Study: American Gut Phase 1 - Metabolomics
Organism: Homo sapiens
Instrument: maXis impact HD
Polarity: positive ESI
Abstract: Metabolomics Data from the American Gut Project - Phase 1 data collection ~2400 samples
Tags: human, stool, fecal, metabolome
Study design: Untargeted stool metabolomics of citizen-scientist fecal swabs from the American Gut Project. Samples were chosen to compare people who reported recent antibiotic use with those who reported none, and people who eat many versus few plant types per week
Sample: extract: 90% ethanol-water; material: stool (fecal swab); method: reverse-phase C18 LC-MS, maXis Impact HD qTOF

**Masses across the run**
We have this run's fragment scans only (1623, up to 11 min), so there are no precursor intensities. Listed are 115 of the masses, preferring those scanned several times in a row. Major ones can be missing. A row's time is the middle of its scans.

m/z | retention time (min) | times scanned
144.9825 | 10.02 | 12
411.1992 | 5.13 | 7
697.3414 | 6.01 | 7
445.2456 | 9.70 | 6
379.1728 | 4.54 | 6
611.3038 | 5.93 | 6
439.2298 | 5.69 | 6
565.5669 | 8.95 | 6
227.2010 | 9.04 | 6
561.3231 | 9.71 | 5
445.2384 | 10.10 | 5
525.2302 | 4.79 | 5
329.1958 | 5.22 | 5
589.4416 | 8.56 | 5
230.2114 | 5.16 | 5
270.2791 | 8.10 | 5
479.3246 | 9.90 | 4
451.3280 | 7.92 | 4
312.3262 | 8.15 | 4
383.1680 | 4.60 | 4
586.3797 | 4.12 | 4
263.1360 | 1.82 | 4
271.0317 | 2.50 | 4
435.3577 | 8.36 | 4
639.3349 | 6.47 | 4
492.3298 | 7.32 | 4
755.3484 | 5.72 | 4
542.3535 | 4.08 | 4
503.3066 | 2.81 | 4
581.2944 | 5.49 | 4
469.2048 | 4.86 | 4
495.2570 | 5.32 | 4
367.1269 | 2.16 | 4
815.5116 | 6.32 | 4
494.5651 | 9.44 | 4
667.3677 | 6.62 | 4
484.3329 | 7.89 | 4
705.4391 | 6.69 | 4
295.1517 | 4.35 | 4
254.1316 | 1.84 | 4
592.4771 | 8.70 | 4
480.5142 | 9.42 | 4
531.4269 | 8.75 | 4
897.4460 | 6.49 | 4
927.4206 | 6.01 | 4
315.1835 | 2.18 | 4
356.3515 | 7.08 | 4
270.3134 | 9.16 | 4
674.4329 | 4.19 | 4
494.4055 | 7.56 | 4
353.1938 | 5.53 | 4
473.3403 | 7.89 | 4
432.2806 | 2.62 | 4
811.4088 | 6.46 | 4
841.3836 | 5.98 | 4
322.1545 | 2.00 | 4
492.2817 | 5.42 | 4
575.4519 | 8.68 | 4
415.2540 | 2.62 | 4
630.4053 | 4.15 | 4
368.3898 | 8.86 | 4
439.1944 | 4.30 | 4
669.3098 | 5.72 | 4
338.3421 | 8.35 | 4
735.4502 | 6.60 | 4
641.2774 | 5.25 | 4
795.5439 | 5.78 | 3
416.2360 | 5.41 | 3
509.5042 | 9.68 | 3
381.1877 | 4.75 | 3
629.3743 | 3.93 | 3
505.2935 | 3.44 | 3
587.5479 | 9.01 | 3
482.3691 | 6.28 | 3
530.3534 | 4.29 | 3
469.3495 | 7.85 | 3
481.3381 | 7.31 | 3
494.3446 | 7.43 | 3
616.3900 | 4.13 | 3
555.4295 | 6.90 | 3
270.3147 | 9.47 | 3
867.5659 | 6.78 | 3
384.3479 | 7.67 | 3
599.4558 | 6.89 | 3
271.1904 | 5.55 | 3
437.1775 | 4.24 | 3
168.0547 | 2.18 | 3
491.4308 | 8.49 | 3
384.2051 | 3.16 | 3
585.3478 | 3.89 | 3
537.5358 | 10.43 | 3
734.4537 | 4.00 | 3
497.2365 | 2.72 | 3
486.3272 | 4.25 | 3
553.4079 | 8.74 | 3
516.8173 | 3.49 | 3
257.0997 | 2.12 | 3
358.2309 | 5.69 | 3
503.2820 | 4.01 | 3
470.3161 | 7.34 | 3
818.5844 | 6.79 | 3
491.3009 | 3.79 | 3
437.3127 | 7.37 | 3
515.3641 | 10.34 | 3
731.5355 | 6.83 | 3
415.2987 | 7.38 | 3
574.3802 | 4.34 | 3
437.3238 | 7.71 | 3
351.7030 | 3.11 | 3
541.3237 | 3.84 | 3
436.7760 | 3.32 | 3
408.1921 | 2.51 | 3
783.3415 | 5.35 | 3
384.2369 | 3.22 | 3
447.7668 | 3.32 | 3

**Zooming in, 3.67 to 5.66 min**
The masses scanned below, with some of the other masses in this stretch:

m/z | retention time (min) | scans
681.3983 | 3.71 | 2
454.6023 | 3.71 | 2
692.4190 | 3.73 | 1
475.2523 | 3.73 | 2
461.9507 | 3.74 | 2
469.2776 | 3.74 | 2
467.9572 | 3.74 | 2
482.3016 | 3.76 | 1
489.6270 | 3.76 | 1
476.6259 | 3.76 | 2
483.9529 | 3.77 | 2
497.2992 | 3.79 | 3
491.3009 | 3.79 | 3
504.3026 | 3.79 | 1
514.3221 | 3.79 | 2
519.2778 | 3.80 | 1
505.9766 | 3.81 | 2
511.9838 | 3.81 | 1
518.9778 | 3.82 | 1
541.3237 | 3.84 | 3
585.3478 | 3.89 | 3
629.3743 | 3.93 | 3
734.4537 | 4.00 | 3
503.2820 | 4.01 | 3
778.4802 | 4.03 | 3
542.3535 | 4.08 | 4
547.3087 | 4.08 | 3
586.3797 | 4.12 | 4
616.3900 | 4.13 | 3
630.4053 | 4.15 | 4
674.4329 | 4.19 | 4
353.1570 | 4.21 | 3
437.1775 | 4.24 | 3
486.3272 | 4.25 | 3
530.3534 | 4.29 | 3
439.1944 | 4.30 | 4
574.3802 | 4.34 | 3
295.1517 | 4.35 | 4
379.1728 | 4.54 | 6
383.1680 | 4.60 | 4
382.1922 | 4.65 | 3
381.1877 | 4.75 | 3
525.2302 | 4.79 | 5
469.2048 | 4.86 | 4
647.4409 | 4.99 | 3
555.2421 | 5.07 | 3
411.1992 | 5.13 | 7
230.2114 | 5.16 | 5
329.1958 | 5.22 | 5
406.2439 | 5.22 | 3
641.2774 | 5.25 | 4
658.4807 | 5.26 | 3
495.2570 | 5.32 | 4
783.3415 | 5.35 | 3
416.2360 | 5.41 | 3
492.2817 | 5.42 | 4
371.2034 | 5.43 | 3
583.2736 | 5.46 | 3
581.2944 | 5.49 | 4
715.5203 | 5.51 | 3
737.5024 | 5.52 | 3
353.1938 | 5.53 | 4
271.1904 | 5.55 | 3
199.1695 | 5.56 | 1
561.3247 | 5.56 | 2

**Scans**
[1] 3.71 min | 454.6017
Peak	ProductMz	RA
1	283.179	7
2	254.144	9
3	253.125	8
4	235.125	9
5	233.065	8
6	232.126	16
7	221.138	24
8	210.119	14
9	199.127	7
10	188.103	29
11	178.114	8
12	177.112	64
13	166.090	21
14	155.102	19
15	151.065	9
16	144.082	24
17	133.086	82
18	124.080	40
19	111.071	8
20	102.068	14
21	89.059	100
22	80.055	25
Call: Fragments with one fitting formula: 89.059 C4H9O2+.

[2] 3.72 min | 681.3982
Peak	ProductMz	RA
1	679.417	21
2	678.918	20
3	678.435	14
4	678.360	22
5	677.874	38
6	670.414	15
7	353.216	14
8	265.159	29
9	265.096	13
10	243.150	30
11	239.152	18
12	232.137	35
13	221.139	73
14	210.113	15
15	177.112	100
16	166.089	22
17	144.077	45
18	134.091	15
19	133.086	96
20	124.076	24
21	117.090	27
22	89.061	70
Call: Fragments with one fitting formula: 124.076 C7H10NO+.

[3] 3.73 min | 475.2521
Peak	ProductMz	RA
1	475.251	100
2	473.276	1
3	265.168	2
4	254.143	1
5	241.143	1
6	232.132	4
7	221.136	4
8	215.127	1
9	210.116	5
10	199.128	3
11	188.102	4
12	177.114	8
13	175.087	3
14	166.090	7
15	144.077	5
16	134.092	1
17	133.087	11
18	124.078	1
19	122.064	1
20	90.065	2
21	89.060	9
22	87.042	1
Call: Tentative composition C21H40NaO10+. Another ion of the same compound would help confirm this.

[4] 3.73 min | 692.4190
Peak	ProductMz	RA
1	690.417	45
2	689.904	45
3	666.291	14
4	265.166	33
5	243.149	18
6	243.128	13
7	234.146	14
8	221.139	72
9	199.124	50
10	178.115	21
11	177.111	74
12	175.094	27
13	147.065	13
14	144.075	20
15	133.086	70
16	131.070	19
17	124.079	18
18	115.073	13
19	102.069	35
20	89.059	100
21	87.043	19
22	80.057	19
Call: Tentative composition C34H62NO13+. This scan alone may not settle the call.
Assigned peaks: 87.043 C4H7O2+; 89.059 C4H9O2+; 131.070 C6H11O3+; 147.065 C6H11O4+; 221.139 C10H21O5+; 265.166 C12H25O6+

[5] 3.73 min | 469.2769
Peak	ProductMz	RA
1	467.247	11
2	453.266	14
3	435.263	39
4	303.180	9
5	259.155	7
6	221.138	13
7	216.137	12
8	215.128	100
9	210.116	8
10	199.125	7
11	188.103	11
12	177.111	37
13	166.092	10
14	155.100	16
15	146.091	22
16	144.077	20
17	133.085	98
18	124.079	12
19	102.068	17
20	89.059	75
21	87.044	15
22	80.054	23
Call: Tentative composition C25H41O8+. This scan alone may not settle the call.
Assigned peaks: 87.044 C4H7O2+; 89.059 C4H9O2+; 215.128 C11H19O4+; 221.138 C10H21O5+; 259.155 C13H23O5+; 303.180 C15H27O6+

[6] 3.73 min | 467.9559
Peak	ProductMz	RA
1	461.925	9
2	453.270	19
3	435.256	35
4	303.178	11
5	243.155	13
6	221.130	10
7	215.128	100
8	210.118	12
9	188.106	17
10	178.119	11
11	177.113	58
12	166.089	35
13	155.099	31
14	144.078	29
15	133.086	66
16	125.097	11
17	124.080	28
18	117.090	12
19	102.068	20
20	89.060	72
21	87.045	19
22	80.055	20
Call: Fragments with one fitting formula: 89.060 C4H9O2+, 87.045 C4H7O2+.

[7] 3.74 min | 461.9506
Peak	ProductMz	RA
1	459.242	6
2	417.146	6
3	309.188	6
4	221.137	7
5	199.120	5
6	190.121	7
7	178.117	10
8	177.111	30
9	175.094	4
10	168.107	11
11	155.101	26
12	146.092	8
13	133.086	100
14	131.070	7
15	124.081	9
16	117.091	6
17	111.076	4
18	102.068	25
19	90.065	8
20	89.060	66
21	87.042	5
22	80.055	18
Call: Fragments with one fitting formula: 131.070 C6H11O3+, 117.091 C6H13O2+, 89.060 C4H9O2+.

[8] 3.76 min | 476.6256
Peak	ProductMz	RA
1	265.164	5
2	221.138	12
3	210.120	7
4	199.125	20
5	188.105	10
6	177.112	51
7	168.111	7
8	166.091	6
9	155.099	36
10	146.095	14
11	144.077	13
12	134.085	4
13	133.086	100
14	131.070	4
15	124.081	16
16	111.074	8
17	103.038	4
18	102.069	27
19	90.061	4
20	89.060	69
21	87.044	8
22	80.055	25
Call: Fragments with one fitting formula: 89.060 C4H9O2+, 87.044 C4H7O2+.

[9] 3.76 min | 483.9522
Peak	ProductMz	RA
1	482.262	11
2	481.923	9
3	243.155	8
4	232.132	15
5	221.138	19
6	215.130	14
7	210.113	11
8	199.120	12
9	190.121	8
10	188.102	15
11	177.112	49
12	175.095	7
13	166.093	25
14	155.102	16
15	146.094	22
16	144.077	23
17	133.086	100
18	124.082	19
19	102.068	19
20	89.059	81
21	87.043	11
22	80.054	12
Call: Fragments with one fitting formula: 89.059 C4H9O2+, 87.043 C4H7O2+.

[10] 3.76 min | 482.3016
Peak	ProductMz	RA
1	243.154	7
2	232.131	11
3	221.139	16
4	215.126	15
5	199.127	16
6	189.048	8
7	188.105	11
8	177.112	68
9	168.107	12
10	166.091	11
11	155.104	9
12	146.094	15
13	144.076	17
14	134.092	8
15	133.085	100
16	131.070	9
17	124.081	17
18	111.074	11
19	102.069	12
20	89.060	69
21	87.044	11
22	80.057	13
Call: Fragments with one fitting formula: 144.076 C5H10N3O2+, 89.060 C4H9O2+, 87.044 C4H7O2+.

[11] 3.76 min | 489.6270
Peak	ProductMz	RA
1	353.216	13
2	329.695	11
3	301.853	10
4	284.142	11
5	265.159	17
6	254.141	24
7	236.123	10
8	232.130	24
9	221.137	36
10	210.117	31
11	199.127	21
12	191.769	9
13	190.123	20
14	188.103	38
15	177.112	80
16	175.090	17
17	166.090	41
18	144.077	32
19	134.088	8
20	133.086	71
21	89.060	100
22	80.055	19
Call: Fragments with one fitting formula: 89.060 C4H9O2+.

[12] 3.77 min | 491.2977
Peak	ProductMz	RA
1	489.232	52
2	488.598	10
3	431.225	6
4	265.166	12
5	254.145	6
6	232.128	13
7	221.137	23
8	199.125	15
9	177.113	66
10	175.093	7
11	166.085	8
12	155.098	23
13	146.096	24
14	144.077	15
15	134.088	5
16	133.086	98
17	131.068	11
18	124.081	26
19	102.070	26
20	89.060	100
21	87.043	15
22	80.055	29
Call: Tentative composition C28H43O7+. Another ion of the same compound would help confirm this.
Assigned peaks: 87.043 C4H7O2+

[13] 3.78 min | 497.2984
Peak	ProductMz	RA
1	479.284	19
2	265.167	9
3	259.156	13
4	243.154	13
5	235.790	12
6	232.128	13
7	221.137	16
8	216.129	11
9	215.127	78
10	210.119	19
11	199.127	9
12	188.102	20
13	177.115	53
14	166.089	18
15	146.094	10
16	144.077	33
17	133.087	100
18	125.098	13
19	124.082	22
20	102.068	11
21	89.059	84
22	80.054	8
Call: Fragments with one fitting formula: 89.059 C4H9O2+.

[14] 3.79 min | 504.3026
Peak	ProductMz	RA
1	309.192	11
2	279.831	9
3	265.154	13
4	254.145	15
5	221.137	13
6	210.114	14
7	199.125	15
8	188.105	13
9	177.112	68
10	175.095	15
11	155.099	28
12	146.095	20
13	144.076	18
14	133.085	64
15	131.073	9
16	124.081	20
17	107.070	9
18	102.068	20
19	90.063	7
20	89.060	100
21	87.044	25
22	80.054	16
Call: Tentative composition C21H46NO12+. This scan alone may not settle the call.
Assigned peaks: 87.044 C4H7O2+; 89.060 C4H9O2+; 107.070 C4H11O3+; 146.095 C10H12N+; 221.137 C10H21O5+; 309.192 C14H29O7+

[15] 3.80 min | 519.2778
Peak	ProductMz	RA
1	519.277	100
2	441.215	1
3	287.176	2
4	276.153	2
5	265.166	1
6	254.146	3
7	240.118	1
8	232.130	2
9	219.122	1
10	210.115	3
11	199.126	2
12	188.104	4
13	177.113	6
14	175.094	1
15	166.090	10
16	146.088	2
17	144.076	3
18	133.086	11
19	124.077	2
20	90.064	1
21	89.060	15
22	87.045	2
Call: Tentative composition C25H43O11+. This scan alone may not settle the call.
Assigned peaks: 87.045 C4H7O2+; 89.060 C4H9O2+; 219.122 C10H19O5+; 519.277 C25H43O11+ (precursor)
Chance of each structure for C25H42O11 [M+H]+: 0.17 O=Cc1ccc(OCCOCCOCCOCCOCCOCCOCCOCCOCCO)cc1; 0.83 not listed

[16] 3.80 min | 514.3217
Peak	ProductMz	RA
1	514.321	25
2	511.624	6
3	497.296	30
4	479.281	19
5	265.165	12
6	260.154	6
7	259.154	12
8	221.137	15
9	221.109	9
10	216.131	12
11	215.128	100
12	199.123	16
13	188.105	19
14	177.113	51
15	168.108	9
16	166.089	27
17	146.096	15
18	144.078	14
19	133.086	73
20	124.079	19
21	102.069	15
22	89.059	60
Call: Ion C23H48NO11+, likely [M+NH4]+ of C23H44O11; structure open.
Assigned peaks: 89.059 C4H9O2+; 215.128 C11H19O4+; 259.154 C13H23O5+; 265.165 C12H25O6+; 497.296 C23H45O11+ (NH3 lost); 514.321 C23H48NO11+ (precursor)
Chance of each structure for C23H44O11 [M+NH4]+: 0.18 O=C(O)CCCCCCCC(=O)OCCOCCOCCOCCOCCOCCOCCO (in silico); 0.82 not listed

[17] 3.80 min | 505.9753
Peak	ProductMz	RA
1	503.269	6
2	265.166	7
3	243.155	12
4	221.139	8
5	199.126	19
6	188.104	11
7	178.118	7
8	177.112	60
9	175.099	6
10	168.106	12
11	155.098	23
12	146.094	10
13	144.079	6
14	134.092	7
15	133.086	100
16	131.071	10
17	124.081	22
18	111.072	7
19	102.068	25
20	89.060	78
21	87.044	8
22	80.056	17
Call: Fragments with one fitting formula: 89.060 C4H9O2+, 87.044 C4H7O2+.

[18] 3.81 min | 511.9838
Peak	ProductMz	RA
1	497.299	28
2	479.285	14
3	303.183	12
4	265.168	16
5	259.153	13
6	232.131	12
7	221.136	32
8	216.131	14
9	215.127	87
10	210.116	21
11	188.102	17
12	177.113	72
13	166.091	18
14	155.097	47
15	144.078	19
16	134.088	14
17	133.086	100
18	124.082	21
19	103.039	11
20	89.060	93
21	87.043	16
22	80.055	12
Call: Fragments with one fitting formula: 103.039 C4H7O3+, 89.060 C4H9O2+.

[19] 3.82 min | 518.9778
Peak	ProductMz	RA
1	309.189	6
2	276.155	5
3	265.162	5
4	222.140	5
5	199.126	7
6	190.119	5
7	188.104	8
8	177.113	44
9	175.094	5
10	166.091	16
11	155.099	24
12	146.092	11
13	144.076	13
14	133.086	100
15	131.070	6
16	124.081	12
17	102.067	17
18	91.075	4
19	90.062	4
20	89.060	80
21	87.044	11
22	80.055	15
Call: Fragments with one fitting formula: 89.060 C4H9O2+, 87.044 C4H7O2+.

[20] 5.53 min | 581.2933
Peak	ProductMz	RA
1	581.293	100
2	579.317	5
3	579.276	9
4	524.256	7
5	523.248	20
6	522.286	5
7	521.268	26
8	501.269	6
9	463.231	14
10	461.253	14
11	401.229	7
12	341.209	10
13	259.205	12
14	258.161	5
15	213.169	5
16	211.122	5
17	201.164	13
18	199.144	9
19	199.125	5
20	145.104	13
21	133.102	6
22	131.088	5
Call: Tentative composition C28H46NaO11+. This scan alone may not settle the call.
Assigned peaks: 201.164 C15H21+; 258.161 C17H22O2+•; 259.205 C18H27O+; 341.209 C20H30NaO3+; 401.229 C22H34NaO5+; 461.253 C26H37O7+; 501.269 C25H41O10+ (C3H5NaO lost); 521.268 C26H42NaO9+ (C2H4O2 lost); 523.248 C25H40NaO10+ (C3H6O lost); 524.256 C25H41NaO10+•; 581.293 C28H46NaO11+ (precursor)

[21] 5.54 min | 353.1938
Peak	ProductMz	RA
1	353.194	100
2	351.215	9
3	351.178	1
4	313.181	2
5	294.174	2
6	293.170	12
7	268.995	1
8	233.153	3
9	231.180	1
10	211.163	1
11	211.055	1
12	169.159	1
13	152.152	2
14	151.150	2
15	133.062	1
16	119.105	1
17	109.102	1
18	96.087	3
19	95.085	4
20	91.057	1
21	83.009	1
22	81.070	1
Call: Composition C17H30NaO6+; not identified further. This scan alone may not settle the call.

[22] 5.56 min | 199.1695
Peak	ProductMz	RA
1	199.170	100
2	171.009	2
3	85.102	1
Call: Composition C12H23O2+; not identified further. This scan alone may not settle the call.

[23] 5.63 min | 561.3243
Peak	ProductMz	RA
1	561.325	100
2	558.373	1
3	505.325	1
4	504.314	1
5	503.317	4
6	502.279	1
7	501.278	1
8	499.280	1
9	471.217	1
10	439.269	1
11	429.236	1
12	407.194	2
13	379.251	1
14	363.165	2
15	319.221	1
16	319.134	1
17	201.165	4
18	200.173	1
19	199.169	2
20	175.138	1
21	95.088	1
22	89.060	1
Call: Composition C26H50NaO11+; not identified further. This scan alone may not settle the call.

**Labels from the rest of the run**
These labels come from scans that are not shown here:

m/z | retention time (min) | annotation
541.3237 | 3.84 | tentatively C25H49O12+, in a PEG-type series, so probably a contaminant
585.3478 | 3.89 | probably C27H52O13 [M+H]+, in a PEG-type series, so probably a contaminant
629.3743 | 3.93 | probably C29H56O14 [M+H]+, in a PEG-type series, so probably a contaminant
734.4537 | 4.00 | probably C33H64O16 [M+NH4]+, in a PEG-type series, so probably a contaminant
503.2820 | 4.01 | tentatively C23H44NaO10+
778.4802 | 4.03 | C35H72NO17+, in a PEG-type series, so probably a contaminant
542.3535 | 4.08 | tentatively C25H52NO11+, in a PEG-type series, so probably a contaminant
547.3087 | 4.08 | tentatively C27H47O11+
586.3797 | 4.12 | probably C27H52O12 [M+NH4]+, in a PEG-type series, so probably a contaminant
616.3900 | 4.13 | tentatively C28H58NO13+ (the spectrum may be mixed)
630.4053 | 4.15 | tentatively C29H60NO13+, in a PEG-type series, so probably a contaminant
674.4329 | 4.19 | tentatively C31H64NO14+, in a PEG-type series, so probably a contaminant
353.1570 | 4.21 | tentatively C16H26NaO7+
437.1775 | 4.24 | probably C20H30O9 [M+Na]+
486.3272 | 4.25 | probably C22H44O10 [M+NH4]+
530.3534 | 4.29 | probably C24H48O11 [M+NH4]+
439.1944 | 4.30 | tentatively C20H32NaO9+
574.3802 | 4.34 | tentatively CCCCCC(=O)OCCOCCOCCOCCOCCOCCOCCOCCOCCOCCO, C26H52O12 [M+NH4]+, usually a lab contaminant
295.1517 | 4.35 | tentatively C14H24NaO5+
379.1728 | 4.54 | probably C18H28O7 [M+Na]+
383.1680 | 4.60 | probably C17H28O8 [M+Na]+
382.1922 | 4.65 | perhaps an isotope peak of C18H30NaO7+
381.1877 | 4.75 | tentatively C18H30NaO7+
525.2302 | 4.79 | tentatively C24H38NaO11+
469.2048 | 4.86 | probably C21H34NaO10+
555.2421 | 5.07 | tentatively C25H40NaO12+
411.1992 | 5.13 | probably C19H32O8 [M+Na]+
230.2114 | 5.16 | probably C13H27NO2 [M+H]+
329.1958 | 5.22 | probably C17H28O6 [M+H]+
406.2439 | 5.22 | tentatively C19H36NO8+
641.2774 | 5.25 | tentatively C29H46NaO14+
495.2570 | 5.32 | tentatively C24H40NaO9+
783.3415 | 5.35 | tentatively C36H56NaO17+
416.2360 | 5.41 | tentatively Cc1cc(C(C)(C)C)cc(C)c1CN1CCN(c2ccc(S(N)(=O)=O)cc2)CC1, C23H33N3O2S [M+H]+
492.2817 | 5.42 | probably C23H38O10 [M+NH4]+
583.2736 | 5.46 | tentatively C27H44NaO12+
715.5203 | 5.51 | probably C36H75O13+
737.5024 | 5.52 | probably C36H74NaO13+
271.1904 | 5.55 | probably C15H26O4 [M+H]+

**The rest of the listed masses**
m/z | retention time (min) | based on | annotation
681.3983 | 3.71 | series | probably a PEG-type polymer or detergent, in a series with steps of C2H4O
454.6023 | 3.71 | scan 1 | not assigned
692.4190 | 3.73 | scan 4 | tentatively C34H62NO13+, in a PEG-type series, so probably a contaminant
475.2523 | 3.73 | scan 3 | tentatively C21H40NaO10+
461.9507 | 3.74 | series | probably a PEG-type polymer or detergent, in a series with steps of C2H4O
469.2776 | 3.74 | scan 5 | tentatively C25H41O8+
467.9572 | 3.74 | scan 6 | not assigned
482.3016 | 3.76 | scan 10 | not assigned
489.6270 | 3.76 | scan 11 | not assigned
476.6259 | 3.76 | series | probably a PEG-type polymer or detergent, in a series with steps of C2H4O
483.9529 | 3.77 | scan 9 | not assigned
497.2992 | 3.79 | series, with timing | probably [M+H]+ of the molecule that gives 514.3221 (C23H44O11)
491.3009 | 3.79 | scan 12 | tentatively C28H43O7+, in a PEG-type series, so probably a contaminant
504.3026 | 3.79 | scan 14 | tentatively C21H46NO12+
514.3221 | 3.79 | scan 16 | probably C23H44O11 [M+NH4]+
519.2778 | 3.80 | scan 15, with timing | tentatively C25H43O11+, though it may just be [M+Na]+ of the molecule that gives 514.3221 (C23H44O11)
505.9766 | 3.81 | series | probably a PEG-type polymer or detergent, in a series with steps of C2H4O
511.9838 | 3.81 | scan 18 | not assigned
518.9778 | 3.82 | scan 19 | not assigned
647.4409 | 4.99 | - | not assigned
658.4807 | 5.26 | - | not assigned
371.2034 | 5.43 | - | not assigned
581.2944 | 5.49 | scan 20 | tentatively C28H46NaO11+
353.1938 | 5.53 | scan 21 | probably C17H30NaO6+
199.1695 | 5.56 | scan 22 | probably C12H23O2+
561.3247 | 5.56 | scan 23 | probably C26H50NaO11+, in a PEG-type series, so probably a contaminant

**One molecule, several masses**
- At 3.79 min, 2 masses probably come from one molecule, C23H44O11: 514.3221 [M+NH4]+ and 497.2992 [M+H]+.